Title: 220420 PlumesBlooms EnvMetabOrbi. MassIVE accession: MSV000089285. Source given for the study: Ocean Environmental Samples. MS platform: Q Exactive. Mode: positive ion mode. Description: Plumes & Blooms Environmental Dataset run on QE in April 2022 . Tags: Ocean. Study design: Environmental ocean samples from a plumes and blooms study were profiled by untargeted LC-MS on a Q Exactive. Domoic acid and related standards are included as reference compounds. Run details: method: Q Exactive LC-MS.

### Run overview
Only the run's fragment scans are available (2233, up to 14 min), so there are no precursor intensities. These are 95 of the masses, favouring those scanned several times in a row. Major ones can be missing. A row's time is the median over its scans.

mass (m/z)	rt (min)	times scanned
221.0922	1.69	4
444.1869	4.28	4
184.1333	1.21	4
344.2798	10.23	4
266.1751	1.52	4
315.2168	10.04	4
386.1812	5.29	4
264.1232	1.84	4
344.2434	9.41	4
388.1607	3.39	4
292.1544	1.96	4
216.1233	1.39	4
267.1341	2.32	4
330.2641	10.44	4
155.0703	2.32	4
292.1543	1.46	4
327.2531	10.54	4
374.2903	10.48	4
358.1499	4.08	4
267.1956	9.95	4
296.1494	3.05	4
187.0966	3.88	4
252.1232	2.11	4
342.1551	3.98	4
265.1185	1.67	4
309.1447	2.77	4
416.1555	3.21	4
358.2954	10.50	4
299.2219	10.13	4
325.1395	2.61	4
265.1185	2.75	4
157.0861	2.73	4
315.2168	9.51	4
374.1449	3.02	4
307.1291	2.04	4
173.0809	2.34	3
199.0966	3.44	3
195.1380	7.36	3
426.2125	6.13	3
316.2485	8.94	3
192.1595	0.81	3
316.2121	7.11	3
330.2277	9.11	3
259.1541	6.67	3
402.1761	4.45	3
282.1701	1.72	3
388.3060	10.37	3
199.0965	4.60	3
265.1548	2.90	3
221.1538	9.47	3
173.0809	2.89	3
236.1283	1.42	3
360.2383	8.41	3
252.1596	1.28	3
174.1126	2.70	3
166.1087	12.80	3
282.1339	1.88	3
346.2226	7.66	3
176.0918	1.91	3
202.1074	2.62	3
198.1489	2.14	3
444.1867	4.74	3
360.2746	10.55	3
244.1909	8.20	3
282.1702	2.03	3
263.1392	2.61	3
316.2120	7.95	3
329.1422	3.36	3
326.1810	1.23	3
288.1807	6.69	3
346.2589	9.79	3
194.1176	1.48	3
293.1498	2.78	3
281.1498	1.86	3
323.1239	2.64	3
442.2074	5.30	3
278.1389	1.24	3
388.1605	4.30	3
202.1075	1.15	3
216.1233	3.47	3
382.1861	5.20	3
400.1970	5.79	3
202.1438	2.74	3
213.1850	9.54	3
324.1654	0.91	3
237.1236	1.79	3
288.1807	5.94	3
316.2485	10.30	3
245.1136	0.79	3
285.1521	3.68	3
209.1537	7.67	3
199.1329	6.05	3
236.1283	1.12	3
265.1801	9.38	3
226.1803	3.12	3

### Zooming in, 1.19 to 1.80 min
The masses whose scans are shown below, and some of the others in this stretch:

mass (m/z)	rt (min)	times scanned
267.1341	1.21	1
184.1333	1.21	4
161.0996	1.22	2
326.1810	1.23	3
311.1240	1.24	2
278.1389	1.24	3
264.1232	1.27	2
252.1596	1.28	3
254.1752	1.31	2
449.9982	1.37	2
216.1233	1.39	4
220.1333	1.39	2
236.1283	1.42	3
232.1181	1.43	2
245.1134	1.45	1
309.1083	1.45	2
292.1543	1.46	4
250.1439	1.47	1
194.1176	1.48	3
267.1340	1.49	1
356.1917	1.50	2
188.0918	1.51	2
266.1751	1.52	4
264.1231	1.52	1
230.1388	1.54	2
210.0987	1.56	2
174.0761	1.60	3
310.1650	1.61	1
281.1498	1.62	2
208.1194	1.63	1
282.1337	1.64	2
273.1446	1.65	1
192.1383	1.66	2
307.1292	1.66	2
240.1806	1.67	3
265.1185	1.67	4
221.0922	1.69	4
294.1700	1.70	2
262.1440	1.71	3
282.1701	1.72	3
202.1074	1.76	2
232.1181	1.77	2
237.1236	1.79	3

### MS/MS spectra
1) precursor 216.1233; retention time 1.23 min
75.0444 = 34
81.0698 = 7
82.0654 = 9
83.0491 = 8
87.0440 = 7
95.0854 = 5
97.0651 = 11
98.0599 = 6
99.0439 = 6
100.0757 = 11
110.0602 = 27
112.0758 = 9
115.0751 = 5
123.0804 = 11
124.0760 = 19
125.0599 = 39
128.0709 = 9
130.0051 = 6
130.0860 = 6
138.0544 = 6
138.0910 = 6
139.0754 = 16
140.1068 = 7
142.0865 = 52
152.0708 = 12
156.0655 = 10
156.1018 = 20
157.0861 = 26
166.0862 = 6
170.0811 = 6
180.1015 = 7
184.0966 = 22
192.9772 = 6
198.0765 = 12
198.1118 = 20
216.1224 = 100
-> Ion formula C10H18NO4+; adduct and structure open. Confidence 1.00.
Peak assignments: 216.1224 = C10H18NO4+ (precursor); 198.1118 = C10H16NO3+ loss of H2O; 184.0966 = C9H14NO3+ loss of CH4O; 180.1015 = C10H14NO2+ loss of 2 H2O; 170.0811 = C8H12NO3+ loss of C2H6O; 166.0862 = C9H12NO2+; 157.0861 = C8H13O3+ loss of C2H5NO; 156.1018 = C8H14NO2+ loss of C2H4O2; 156.0655 = C7H10NO3+ loss of C3H8O; 152.0708 = C8H10NO2+; 142.0865 = C7H12NO2+ loss of C3H6O2; 140.1068 = C8H14NO+ loss of C2H4O3; 139.0754 = C8H11O2+ loss of C2H7NO2; 138.0910 = C8H12NO+ loss of C2H6O3; 138.0544 = C7H8NO2+; 130.0860 = C6H12NO2+ loss of C4H6O2; 128.0709 = C6H10NO2+ loss of C4H8O2; 125.0599 = C7H9O2+ loss of C3H9NO2; 124.0760 = C7H10NO+ loss of C3H8O3; 123.0804 = C8H11O+ loss of C2H7NO3; 115.0751 = C6H11O2+ loss of C4H7NO2; 112.0758 = C6H10NO+ loss of C4H8O3; 110.0602 = C6H8NO+ loss of C4H10O3; 100.0757 = C5H10NO+ loss of C5H8O3; 99.0439 = C5H7O2+ loss of C5H11NO2; 98.0599 = C5H8NO+ loss of C5H10O3; 97.0651 = C6H9O+ loss of C4H9NO3; 95.0854 = C7H11+ loss of C3H7NO4; 87.0440 = C4H7O2+ loss of C6H11NO2; 83.0491 = C5H7O+ loss of C5H11NO3; 82.0654 = C5H8N+ loss of C5H10O4; 81.0698 = C6H9+ loss of C4H9NO4; 75.0444 = C3H7O2+ loss of C7H11NO2

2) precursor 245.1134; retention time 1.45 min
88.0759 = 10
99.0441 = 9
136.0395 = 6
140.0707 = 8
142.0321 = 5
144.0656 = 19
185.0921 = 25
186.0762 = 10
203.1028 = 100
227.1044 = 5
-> Ion formula C10H17N2O5+; adduct and structure open. Confidence 1.00. Class: Carboxylic acids and derivatives.
Peak assignments: 203.1028 = C8H15N2O4+ loss of C2H2O; 186.0762 = C8H12NO4+ loss of C2H5NO; 185.0921 = C8H13N2O3+ loss of C2H4O2; 144.0656 = C6H10NO3+ loss of C4H7NO2; 140.0707 = C7H10NO2+ loss of C3H7NO3; 136.0395 = C7H6NO2+; 99.0441 = C5H7O2+ loss of C5H10N2O3; 88.0759 = C4H10NO+ loss of C6H7NO4

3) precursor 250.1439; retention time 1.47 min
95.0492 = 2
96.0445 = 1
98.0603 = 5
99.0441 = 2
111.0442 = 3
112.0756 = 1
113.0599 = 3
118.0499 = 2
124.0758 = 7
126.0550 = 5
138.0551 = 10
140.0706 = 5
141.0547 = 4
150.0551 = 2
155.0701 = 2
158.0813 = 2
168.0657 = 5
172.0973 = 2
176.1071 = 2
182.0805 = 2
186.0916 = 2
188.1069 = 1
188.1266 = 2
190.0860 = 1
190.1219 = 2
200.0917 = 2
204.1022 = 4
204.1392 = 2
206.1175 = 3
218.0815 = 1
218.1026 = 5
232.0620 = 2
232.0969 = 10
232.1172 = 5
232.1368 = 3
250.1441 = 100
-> Ion formula C14H20NO3+; adduct and structure open. Confidence 0.99.
Peak assignments: 250.1441 = C14H20NO3+ (precursor); 206.1175 = C12H16NO2+ loss of C2H4O; 204.1392 = C13H18NO+ loss of CH2O2; 204.1022 = C12H14NO2+ loss of C2H6O; 190.1219 = C12H16NO+ loss of C2H4O2; 190.0860 = C11H12NO2+ loss of C3H8O; 188.1069 = C12H14NO+ loss of C2H6O2; 186.0916 = C12H12NO+; 182.0805 = C9H12NO3+ loss of C5H8; 176.1071 = C11H14NO+ loss of C3H6O2; 172.0973 = C8H14NO3+ loss of C6H6; 168.0657 = C8H10NO3+ loss of C6H10; 158.0813 = C7H12NO3+ loss of C7H8; 155.0701 = C8H11O3+ loss of C6H9N; 150.0551 = C8H8NO2+ loss of C6H12O; 141.0547 = C7H9O3+ loss of C7H11N; 140.0706 = C7H10NO2+ loss of C7H10O; 138.0551 = C7H8NO2+ loss of C7H12O; 126.0550 = C6H8NO2+ loss of C8H12O; 124.0758 = C7H10NO+ loss of C7H10O2; 118.0499 = C4H8NO3+ loss of C10H12; 113.0599 = C6H9O2+ loss of C8H11NO; 112.0756 = C6H10NO+ loss of C8H10O2; 111.0442 = C6H7O2+ loss of C8H13NO; 99.0441 = C5H7O2+ loss of C9H13NO; 98.0603 = C5H8NO+ loss of C9H12O2; 96.0445 = C5H6NO+ loss of C9H14O2; 95.0492 = C6H7O+ loss of C8H13NO2

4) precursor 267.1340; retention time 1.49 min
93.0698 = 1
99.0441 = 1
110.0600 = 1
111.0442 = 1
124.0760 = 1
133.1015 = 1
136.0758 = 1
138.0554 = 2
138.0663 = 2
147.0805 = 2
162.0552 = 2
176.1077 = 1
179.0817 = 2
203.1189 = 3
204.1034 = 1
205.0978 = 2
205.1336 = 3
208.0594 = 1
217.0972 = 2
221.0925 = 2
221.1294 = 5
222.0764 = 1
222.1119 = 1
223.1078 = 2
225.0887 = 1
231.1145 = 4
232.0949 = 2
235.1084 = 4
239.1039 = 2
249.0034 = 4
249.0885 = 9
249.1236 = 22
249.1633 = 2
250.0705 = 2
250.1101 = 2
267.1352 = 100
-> Ion formula C13H19N2O4+; adduct and structure open. Confidence 0.97.
Peak assignments: 267.1352 = C13H19N2O4+ (precursor); 249.1236 = C13H17N2O3+ loss of H2O; 239.1039 = C11H15N2O4+ loss of C2H4; 235.1084 = C12H15N2O3+ loss of CH4O; 223.1078 = C11H15N2O3+ loss of C2H4O; 222.1119 = C12H16NO3+ loss of CH3NO; 222.0764 = C11H12NO4+ loss of C2H7N; 221.1294 = C12H17N2O2+ loss of CH2O2; 221.0925 = C11H13N2O3+ loss of C2H6O; 217.0972 = C12H13N2O2+; 205.1336 = C12H17N2O+ loss of CH2O3; 205.0978 = C11H13N2O2+ loss of C2H6O2; 203.1189 = C12H15N2O+ loss of CH2O2 + H2O; 179.0817 = C9H11N2O2+ loss of C4H8O2; 176.1077 = C11H14NO+ loss of C2H5NO3; 162.0552 = C9H8NO2+ loss of C4H11NO2; 147.0805 = C10H11O+ loss of C3H8N2O3; 138.0554 = C7H8NO2+ loss of C6H11NO2; 136.0758 = C8H10NO+ loss of C5H9NO3; 133.1015 = C10H13+ loss of C3H6N2O4; 124.0760 = C7H10NO+ loss of C6H9NO3; 111.0442 = C6H7O2+ loss of C7H12N2O2; 110.0600 = C6H8NO+ loss of C7H11NO3; 99.0441 = C5H7O2+ loss of C8H12N2O2; 93.0698 = C7H9+ loss of C6H10N2O4

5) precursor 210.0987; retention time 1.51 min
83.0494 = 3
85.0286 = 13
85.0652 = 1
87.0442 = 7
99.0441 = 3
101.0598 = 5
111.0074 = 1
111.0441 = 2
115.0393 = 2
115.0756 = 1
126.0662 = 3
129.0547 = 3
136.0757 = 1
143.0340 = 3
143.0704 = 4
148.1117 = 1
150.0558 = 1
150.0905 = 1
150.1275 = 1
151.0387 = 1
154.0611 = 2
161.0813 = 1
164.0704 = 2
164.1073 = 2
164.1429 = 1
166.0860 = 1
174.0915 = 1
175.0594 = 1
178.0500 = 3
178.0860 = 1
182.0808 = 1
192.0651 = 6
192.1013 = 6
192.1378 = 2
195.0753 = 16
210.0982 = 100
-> C8H12N5O2+; most likely C8H11N5O2 as [M+H]+. No structure assigned. Confidence 0.95.
Peak assignments: 210.0982 = C8H12N5O2+ (precursor); 195.0753 = C7H9N5O2+•; 192.0651 = C8H8N4O2+•; 164.0704 = C7H8N4O+•; 154.0611 = C6H8N3O2+ loss of C2H4N2; 126.0662 = C5H8N3O+ loss of C3H4N2O; 101.0598 = C5H9O2+ loss of C3H3N5; 99.0441 = C5H7O2+ loss of C3H5N5; 87.0442 = C4H7O2+ loss of C4H5N5; 85.0652 = C5H9O+ loss of C3H3N5O; 85.0286 = C4H5O2+ loss of C4H7N5; 83.0494 = C5H7O+ loss of C3H5N5O

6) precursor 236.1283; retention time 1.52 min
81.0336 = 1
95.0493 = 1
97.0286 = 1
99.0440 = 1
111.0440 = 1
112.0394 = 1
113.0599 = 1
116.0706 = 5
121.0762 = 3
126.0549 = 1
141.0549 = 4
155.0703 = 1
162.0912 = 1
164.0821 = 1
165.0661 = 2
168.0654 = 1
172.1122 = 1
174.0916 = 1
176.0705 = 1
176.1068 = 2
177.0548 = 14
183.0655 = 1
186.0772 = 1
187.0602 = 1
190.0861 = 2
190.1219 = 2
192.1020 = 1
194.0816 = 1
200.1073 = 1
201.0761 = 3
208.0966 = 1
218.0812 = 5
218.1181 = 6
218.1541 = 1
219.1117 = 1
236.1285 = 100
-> C13H18NO3+; most likely C13H17NO3 as [M+H]+. No structure assigned. Confidence 0.83.
Peak assignments: 236.1285 = C13H18NO3+ (precursor); 218.1181 = C13H16NO2+ loss of H2O; 208.0966 = C11H14NO3+ loss of C2H4; 200.1073 = C13H14NO+ loss of 2 H2O; 194.0816 = C10H12NO3+ loss of C3H6; 192.1020 = C11H14NO2+ loss of C2H4O; 190.1219 = C12H16NO+ loss of CH2O2; 190.0861 = C11H12NO2+ loss of C2H6O; 177.0548 = C10H9O3+ loss of C3H9N; 176.1068 = C11H14NO+ loss of C2H4O2; 176.0705 = C10H10NO2+ loss of C3H8O; 174.0916 = C11H12NO+ loss of C2H6O2; 172.1122 = C12H14N+ loss of CH2O2 + H2O; 168.0654 = C8H10NO3+ loss of C5H8; 162.0912 = C10H12NO+ loss of C3H6O2; 155.0703 = C8H11O3+ loss of C5H7N; 141.0549 = C7H9O3+ loss of C6H9N; 126.0549 = C6H8NO2+ loss of C7H10O; 116.0706 = C5H10NO2+ loss of C8H8O; 113.0599 = C6H9O2+ loss of C7H9NO; 112.0394 = C5H6NO2+ loss of C8H12O; 111.0440 = C6H7O2+ loss of C7H11NO; 99.0440 = C5H7O2+ loss of C8H11NO; 97.0286 = C5H5O2+ loss of C8H13NO; 95.0493 = C6H7O+ loss of C7H11NO2; 81.0336 = C5H5O+ loss of C8H13NO2

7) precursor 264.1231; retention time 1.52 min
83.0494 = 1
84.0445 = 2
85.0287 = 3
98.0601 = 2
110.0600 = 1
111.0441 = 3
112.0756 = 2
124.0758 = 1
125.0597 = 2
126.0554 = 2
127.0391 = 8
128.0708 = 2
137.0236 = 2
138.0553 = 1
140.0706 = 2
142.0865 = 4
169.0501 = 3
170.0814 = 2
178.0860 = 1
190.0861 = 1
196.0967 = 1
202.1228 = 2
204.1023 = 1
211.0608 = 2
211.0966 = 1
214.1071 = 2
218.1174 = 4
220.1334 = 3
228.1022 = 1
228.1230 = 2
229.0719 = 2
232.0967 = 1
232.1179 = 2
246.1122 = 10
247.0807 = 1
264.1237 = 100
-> Ion formula C14H18NO4+; adduct and structure open. Confidence 0.99.
Peak assignments: 264.1237 = C14H18NO4+ (precursor); 246.1122 = C14H16NO3+ loss of H2O; 232.0967 = C13H14NO3+ loss of CH4O; 228.1022 = C14H14NO2+ loss of 2 H2O; 220.1334 = C13H18NO2+ loss of CO2; 218.1174 = C13H16NO2+ loss of CH2O2; 214.1071 = C10H16NO4+ loss of C4H2; 211.0966 = C11H15O4+ loss of C3H3N; 204.1023 = C12H14NO2+ loss of C2H4O2; 202.1228 = C13H16NO+ loss of CH2O3; 196.0967 = C10H14NO3+ loss of C4H4O; 190.0861 = C11H12NO2+ loss of C3H6O2; 178.0860 = C10H12NO2+ loss of C4H6O2; 170.0814 = C8H12NO3+ loss of C6H6O; 169.0501 = C8H9O4+ loss of C6H9N; 142.0865 = C7H12NO2+ loss of C7H6O2; 140.0706 = C7H10NO2+ loss of C7H8O2; 138.0553 = C7H8NO2+ loss of C7H10O2; 137.0236 = C7H5O3+ loss of C7H13NO; 128.0708 = C6H10NO2+ loss of C8H8O2; 127.0391 = C6H7O3+ loss of C8H11NO; 126.0554 = C6H8NO2+ loss of C8H10O2; 125.0597 = C7H9O2+ loss of C7H9NO2; 124.0758 = C7H10NO+ loss of C7H8O3; 112.0756 = C6H10NO+ loss of C8H8O3; 111.0441 = C6H7O2+ loss of C8H11NO2; 110.0600 = C6H8NO+ loss of C8H10O3; 98.0601 = C5H8NO+ loss of C9H10O3; 85.0287 = C4H5O2+ loss of C10H13NO2; 84.0445 = C4H6NO+ loss of C10H12O3; 83.0494 = C5H7O+ loss of C9H11NO3

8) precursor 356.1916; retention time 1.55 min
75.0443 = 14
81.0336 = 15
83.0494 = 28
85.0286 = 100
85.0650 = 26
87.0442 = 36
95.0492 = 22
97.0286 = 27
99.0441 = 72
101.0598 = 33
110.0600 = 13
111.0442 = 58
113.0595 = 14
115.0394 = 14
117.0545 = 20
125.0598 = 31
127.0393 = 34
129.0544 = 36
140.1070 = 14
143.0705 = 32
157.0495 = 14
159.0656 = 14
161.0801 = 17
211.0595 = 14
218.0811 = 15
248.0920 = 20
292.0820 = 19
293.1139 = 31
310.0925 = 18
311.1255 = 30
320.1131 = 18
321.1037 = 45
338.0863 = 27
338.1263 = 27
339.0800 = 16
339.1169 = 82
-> C14H30NO9+; most likely C14H26O9 as [M+NH4]+. No structure assigned. Confidence 0.89.
Peak assignments: 161.0801 = C7H13O4+ loss of C7H17NO5; 159.0656 = C7H11O4+; 157.0495 = C7H9O4+; 143.0705 = C7H11O3+; 129.0544 = C6H9O3+; 127.0393 = C6H7O3+; 125.0598 = C7H9O2+; 117.0545 = C5H9O3+; 115.0394 = C5H7O3+; 113.0595 = C6H9O2+; 111.0442 = C6H7O2+; 101.0598 = C5H9O2+; 99.0441 = C5H7O2+; 97.0286 = C5H5O2+; 95.0492 = C6H7O+; 87.0442 = C4H7O2+; 85.0650 = C5H9O+; 85.0286 = C4H5O2+; 83.0494 = C5H7O+; 81.0336 = C5H5O+; 75.0443 = C3H7O2+

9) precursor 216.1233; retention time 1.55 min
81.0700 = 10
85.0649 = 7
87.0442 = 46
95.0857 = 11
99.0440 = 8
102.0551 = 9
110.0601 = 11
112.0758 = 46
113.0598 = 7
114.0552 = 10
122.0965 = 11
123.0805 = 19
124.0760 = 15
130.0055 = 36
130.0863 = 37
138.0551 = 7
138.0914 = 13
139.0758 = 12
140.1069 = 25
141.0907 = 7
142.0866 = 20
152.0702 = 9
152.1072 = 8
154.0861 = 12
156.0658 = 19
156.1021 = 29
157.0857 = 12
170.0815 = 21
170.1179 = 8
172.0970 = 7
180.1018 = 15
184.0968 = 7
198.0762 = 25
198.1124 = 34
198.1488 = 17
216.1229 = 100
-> C10H18NO4+; most likely C10H17NO4 as [M+H]+. No structure assigned. Confidence 0.96.
Peak assignments: 216.1229 = C10H18NO4+ (precursor); 198.1124 = C10H16NO3+ loss of H2O; 184.0968 = C9H14NO3+ loss of CH4O; 180.1018 = C10H14NO2+ loss of 2 H2O; 172.0970 = C8H14NO3+ loss of C2H4O; 170.1179 = C9H16NO2+ loss of CH2O2; 170.0815 = C8H12NO3+ loss of C2H6O; 157.0857 = C8H13O3+ loss of C2H5NO; 156.1021 = C8H14NO2+ loss of C2H4O2; 156.0658 = C7H10NO3+ loss of C3H8O; 154.0861 = C8H12NO2+ loss of C2H6O2; 152.1072 = C9H14NO+ loss of CH2O2 + H2O; 152.0702 = C8H10NO2+; 142.0866 = C7H12NO2+ loss of C3H6O2; 141.0907 = C8H13O2+ loss of C2H5NO2; 140.1069 = C8H14NO+ loss of C2H4O3; 139.0758 = C8H11O2+ loss of C2H7NO2; 138.0914 = C8H12NO+ loss of C2H6O3; 138.0551 = C7H8NO2+; 130.0863 = C6H12NO2+ loss of C4H6O2; 124.0760 = C7H10NO+ loss of C3H8O3; 123.0805 = C8H11O+ loss of C2H7NO3; 122.0965 = C8H12N+ loss of C2H6O4; 114.0552 = C5H8NO2+ loss of C5H10O2; 113.0598 = C6H9O2+ loss of C4H9NO2; 112.0758 = C6H10NO+ loss of C4H8O3; 110.0601 = C6H8NO+ loss of C4H10O3; 102.0551 = C4H8NO2+ loss of C6H10O2; 99.0440 = C5H7O2+ loss of C5H11NO2; 95.0857 = C7H11+ loss of C3H7NO4; 87.0442 = C4H7O2+ loss of C6H11NO2; 85.0649 = C5H9O+ loss of C5H9NO3; 81.0700 = C6H9+ loss of C4H9NO4

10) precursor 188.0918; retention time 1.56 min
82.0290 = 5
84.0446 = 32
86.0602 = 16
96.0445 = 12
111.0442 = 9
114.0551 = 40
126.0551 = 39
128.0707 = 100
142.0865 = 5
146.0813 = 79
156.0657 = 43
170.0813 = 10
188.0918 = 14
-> Ion formula C8H14NO4+; adduct and structure open. Confidence 1.00. Class: Organooxygen compounds.
Peak assignments: 188.0918 = C8H14NO4+ (precursor); 170.0813 = C8H12NO3+ loss of H2O; 156.0657 = C7H10NO3+ loss of CH4O; 146.0813 = C6H12NO3+ loss of C2H2O; 142.0865 = C7H12NO2+ loss of CH2O2; 128.0707 = C6H10NO2+ loss of C2H4O2; 126.0551 = C6H8NO2+ loss of C2H6O2; 114.0551 = C5H8NO2+ loss of C3H6O2; 111.0442 = C6H7O2+ loss of C2H7NO2; 96.0445 = C5H6NO+ loss of C3H8O3; 86.0602 = C4H8NO+ loss of C4H6O3; 84.0446 = C4H6NO+ loss of C4H8O3; 82.0290 = C4H4NO+ loss of C4H10O3

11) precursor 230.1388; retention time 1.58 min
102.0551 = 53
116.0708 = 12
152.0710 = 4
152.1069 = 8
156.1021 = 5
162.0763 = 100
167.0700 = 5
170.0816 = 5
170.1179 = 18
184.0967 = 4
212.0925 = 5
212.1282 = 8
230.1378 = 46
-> C11H20NO4+; most likely C11H19NO4 as [M+H]+. No structure assigned. Confidence 0.87. Class: Carboxylic acids and derivatives.
Peak assignments: 230.1378 = C11H20NO4+ (precursor); 212.1282 = C11H18NO3+ loss of H2O; 184.0967 = C9H14NO3+ loss of C2H6O; 170.1179 = C9H16NO2+ loss of C2H4O2; 170.0816 = C8H12NO3+ loss of C3H8O; 167.0700 = C9H11O3+; 162.0763 = C6H12NO4+ loss of C5H8; 156.1021 = C8H14NO2+ loss of C3H6O2; 152.1069 = C9H14NO+ loss of C2H6O3; 152.0710 = C8H10NO2+; 116.0708 = C5H10NO2+ loss of C6H10O2; 102.0551 = C4H8NO2+ loss of C7H12O2

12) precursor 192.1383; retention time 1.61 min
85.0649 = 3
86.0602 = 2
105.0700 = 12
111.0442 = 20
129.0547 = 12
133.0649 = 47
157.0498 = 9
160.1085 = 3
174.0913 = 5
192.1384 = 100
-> Tentative composition C12H18NO+. Confidence 0.84.
Peak assignments: 192.1384 = C12H18NO+ (precursor); 133.0649 = C9H9O+ loss of C3H9N; 105.0700 = C8H9+ loss of C4H9NO; 86.0602 = C4H8NO+ loss of C8H10; 85.0649 = C5H9O+ loss of C7H9N

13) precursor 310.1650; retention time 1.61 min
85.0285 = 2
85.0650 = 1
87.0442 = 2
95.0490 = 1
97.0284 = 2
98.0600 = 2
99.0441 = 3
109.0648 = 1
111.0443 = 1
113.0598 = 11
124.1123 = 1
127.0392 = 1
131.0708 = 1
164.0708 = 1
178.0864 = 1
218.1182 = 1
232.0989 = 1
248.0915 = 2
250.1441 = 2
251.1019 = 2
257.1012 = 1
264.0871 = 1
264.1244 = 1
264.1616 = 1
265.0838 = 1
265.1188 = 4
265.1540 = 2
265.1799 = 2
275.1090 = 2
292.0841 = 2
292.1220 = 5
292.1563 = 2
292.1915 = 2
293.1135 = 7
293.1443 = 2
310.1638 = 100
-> Tentative composition C16H24NO5+. Confidence 0.57.
Peak assignments: 310.1638 = C16H24NO5+ (precursor); 250.1441 = C14H20NO3+ loss of C2H4O2; 248.0915 = C13H14NO4+; 218.1182 = C13H16NO2+ loss of C3H8O3; 178.0864 = C10H12NO2+ loss of C6H12O3; 164.0708 = C9H10NO2+ loss of C7H14O3; 131.0708 = C6H11O3+ loss of C10H13NO2; 127.0392 = C6H7O3+ loss of C10H17NO2; 124.1123 = C8H14N+ loss of C8H10O5; 113.0598 = C6H9O2+ loss of C10H15NO3; 111.0443 = C6H7O2+ loss of C10H17NO3; 109.0648 = C7H9O+; 99.0441 = C5H7O2+; 98.0600 = C5H8NO+; 97.0284 = C5H5O2+; 95.0490 = C6H7O+; 87.0442 = C4H7O2+; 85.0650 = C5H9O+; 85.0285 = C4H5O2+

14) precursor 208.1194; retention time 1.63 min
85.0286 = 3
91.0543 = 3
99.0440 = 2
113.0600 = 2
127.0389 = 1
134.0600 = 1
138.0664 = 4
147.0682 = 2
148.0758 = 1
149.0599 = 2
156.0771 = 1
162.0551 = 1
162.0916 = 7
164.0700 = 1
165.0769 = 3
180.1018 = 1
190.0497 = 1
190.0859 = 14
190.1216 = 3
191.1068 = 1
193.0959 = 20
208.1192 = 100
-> Tentative composition C9H14N5O+. Confidence 0.67.
Chance of each structure for C9H13N5O [M+H]+: 0.07 2-(dimethylamino)-3,7-dimethylpurin-6-one, CN(C)c1nc(=O)c2c(ncn2C)n1C; 0.05 2-(dimethylamino)-1,9-dimethylpurin-6-one, CN(C)c1nc2c(ncn2C)c(=O)n1C; 0.88 not listed
Peak assignments: 208.1192 = C9H14N5O+ (precursor); 193.0959 = C8H11N5O+•; 190.0859 = C9H10N4O+•; 165.0769 = C7H9N4O+ loss of C2H5N; 138.0664 = C6H8N3O+ loss of C3H6N2

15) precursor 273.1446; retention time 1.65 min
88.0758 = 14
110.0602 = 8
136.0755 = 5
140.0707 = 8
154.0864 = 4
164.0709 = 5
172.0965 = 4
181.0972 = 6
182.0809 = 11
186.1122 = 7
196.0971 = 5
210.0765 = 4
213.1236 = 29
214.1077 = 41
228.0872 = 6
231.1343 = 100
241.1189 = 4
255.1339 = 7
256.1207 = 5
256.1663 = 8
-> Ion formula C12H21N2O5+; adduct and structure open. Confidence 0.99.
Peak assignments: 255.1339 = C12H19N2O4+ loss of H2O; 241.1189 = C11H17N2O4+ loss of CH4O; 231.1343 = C10H19N2O4+ loss of C2H2O; 228.0872 = C10H14NO5+ loss of C2H7N; 214.1077 = C10H16NO4+ loss of C2H5NO; 213.1236 = C10H17N2O3+ loss of C2H4O2; 210.0765 = C10H12NO4+; 196.0971 = C10H14NO3+ loss of C2H7NO2; 186.1122 = C9H16NO3+ loss of C3H5NO2; 182.0809 = C9H12NO3+ loss of C3H9NO2; 181.0972 = C9H13N2O2+ loss of C3H8O3; 172.0965 = C8H14NO3+ loss of C4H7NO2; 164.0709 = C9H10NO2+; 154.0864 = C8H12NO2+ loss of C4H9NO3; 140.0707 = C7H10NO2+ loss of C5H11NO3; 136.0755 = C8H10NO+ loss of C4H11NO4; 110.0602 = C6H8NO+ loss of C6H13NO4; 88.0758 = C4H10NO+ loss of C8H11NO4

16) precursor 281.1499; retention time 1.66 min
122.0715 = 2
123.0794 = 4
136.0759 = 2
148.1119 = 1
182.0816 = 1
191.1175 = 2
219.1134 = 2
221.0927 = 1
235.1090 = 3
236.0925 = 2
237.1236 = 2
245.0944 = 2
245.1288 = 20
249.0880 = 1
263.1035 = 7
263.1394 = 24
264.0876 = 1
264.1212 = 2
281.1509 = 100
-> Ion formula C14H21N2O4+; adduct and structure open. Confidence 0.99.
Chance of each structure for C14H20N2O4 [M+H]+: 0.15 NCCCC(NC(Cc1ccccc1)C(=O)O)C(=O)O; 0.09 2,5-bis(propylamino)terephthalic acid, CCCNc1cc(C(=O)O)c(NCCC)cc1C(=O)O; 0.76 not listed
Peak assignments: 281.1509 = C14H21N2O4+ (precursor); 263.1394 = C14H19N2O3+ loss of H2O; 245.1288 = C14H17N2O2+ loss of 2 H2O; 237.1236 = C12H17N2O3+ loss of C2H4O; 236.0925 = C12H14NO4+ loss of C2H7N; 221.0927 = C11H13N2O3+ loss of C3H8O; 219.1134 = C12H15N2O2+ loss of C2H6O2; 191.1175 = C11H15N2O+ loss of C3H6O3; 182.0816 = C9H12NO3+ loss of C5H9NO; 148.1119 = C10H14N+ loss of C4H7NO4; 136.0759 = C8H10NO+ loss of C6H11NO3

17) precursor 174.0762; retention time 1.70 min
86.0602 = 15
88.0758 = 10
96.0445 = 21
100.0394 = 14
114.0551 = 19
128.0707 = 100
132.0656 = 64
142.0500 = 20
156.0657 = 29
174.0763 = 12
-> C7H12NO4+; most likely C7H11NO4 as [M+H]+. No structure assigned. Confidence 1.00. Class: Carboxylic acids and derivatives.
Peak assignments: 174.0763 = C7H12NO4+ (precursor); 156.0657 = C7H10NO3+ loss of H2O; 142.0500 = C6H8NO3+ loss of CH4O; 132.0656 = C5H10NO3+ loss of C2H2O; 128.0707 = C6H10NO2+ loss of CH2O2; 114.0551 = C5H8NO2+ loss of C2H4O2; 100.0394 = C4H6NO2+ loss of C3H6O2; 96.0445 = C5H6NO+ loss of C2H6O3; 88.0758 = C4H10NO+ loss of C3H2O3; 86.0602 = C4H8NO+ loss of C3H4O3

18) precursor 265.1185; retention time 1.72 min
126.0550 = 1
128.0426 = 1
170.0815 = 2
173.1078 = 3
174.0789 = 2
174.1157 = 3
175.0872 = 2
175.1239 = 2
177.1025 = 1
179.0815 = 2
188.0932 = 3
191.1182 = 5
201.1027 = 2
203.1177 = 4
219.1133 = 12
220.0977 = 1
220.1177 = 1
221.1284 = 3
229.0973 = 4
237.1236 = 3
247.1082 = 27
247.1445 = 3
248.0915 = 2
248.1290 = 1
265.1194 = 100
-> Ion formula C13H17N2O4+; adduct and structure open. Confidence 1.00.
Peak assignments: 265.1194 = C13H17N2O4+ (precursor); 248.0915 = C13H14NO4+ loss of NH3; 247.1082 = C13H15N2O3+ loss of H2O; 237.1236 = C12H17N2O3+ loss of CO; 229.0973 = C13H13N2O2+ loss of 2 H2O; 221.1284 = C12H17N2O2+ loss of CO2; 220.0977 = C12H14NO3+ loss of CH3NO; 219.1133 = C12H15N2O2+ loss of CH2O2; 203.1177 = C12H15N2O+ loss of CH2O3; 201.1027 = C12H13N2O+ loss of CH2O2 + H2O; 191.1182 = C11H15N2O+ loss of C2H2O3; 179.0815 = C9H11N2O2+ loss of C4H6O2; 177.1025 = C10H13N2O+ loss of C3H4O3; 175.1239 = C11H15N2+ loss of C2H2O4; 175.0872 = C10H11N2O+ loss of C3H6O3; 173.1078 = C11H13N2+ loss of C2H4O4; 170.0815 = C8H12NO3+ loss of C5H5NO; 126.0550 = C6H8NO2+ loss of C7H9NO2

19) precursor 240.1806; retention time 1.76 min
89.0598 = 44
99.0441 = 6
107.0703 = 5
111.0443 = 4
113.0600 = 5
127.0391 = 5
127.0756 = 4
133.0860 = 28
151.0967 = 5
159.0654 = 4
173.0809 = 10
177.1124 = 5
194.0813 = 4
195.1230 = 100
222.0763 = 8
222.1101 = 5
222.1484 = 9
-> C10H26NO5+; most likely C10H22O5 as [M+NH4]+. No structure assigned. Confidence 0.91. Class: Organooxygen compounds.
Chance of each structure for C10H22O5 [M+NH4]+: 0.43 3,6,9,12-Tetraoxatetradecan-1-ol, CCOCCOCCOCCOCCO; 0.57 not listed
Peak assignments: 195.1230 = C8H19O5+ loss of C2H7N; 177.1124 = C8H17O4+; 151.0967 = C6H15O4+ loss of C4H11NO; 127.0756 = C7H11O2+; 113.0600 = C6H9O2+; 111.0443 = C6H7O2+; 107.0703 = C4H11O3+ loss of C6H15NO2; 99.0441 = C5H7O2+; 89.0598 = C4H9O2+

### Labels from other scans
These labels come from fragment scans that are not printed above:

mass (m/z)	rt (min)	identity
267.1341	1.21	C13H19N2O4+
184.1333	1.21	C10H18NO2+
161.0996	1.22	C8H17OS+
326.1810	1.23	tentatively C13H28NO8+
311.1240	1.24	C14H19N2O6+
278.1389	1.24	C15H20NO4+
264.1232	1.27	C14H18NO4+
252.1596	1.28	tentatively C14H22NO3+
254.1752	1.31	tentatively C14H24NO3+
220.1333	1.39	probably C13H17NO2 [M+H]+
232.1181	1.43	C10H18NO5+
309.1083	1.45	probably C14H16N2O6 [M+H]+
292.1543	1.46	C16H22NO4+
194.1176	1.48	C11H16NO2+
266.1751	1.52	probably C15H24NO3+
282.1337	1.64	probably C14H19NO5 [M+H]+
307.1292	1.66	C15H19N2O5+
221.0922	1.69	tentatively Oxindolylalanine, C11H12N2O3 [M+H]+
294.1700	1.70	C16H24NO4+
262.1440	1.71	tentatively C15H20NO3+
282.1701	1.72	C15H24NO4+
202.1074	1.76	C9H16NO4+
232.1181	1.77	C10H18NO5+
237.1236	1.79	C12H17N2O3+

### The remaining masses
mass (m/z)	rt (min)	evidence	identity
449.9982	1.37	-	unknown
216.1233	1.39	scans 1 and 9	probably C10H17NO4 [M+H]+
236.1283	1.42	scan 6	probably C13H17NO3 [M+H]+
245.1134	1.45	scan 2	C10H17N2O5+
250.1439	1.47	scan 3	C14H20NO3+
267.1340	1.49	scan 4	C13H19N2O4+
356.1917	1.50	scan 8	probably C14H26O9 [M+NH4]+
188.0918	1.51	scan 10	C8H14NO4+
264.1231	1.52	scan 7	C14H18NO4+
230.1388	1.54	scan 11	probably C11H19NO4 [M+H]+
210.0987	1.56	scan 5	probably C8H11N5O2 [M+H]+
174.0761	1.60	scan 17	probably C7H11NO4 [M+H]+
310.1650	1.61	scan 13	tentatively C16H24NO5+
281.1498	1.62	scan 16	C14H21N2O4+
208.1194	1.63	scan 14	tentatively C9H14N5O+
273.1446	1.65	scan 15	C12H21N2O5+
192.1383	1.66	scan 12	tentatively C12H18NO+
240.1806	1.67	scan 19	probably C10H22O5 [M+NH4]+
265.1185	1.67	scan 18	C13H17N2O4+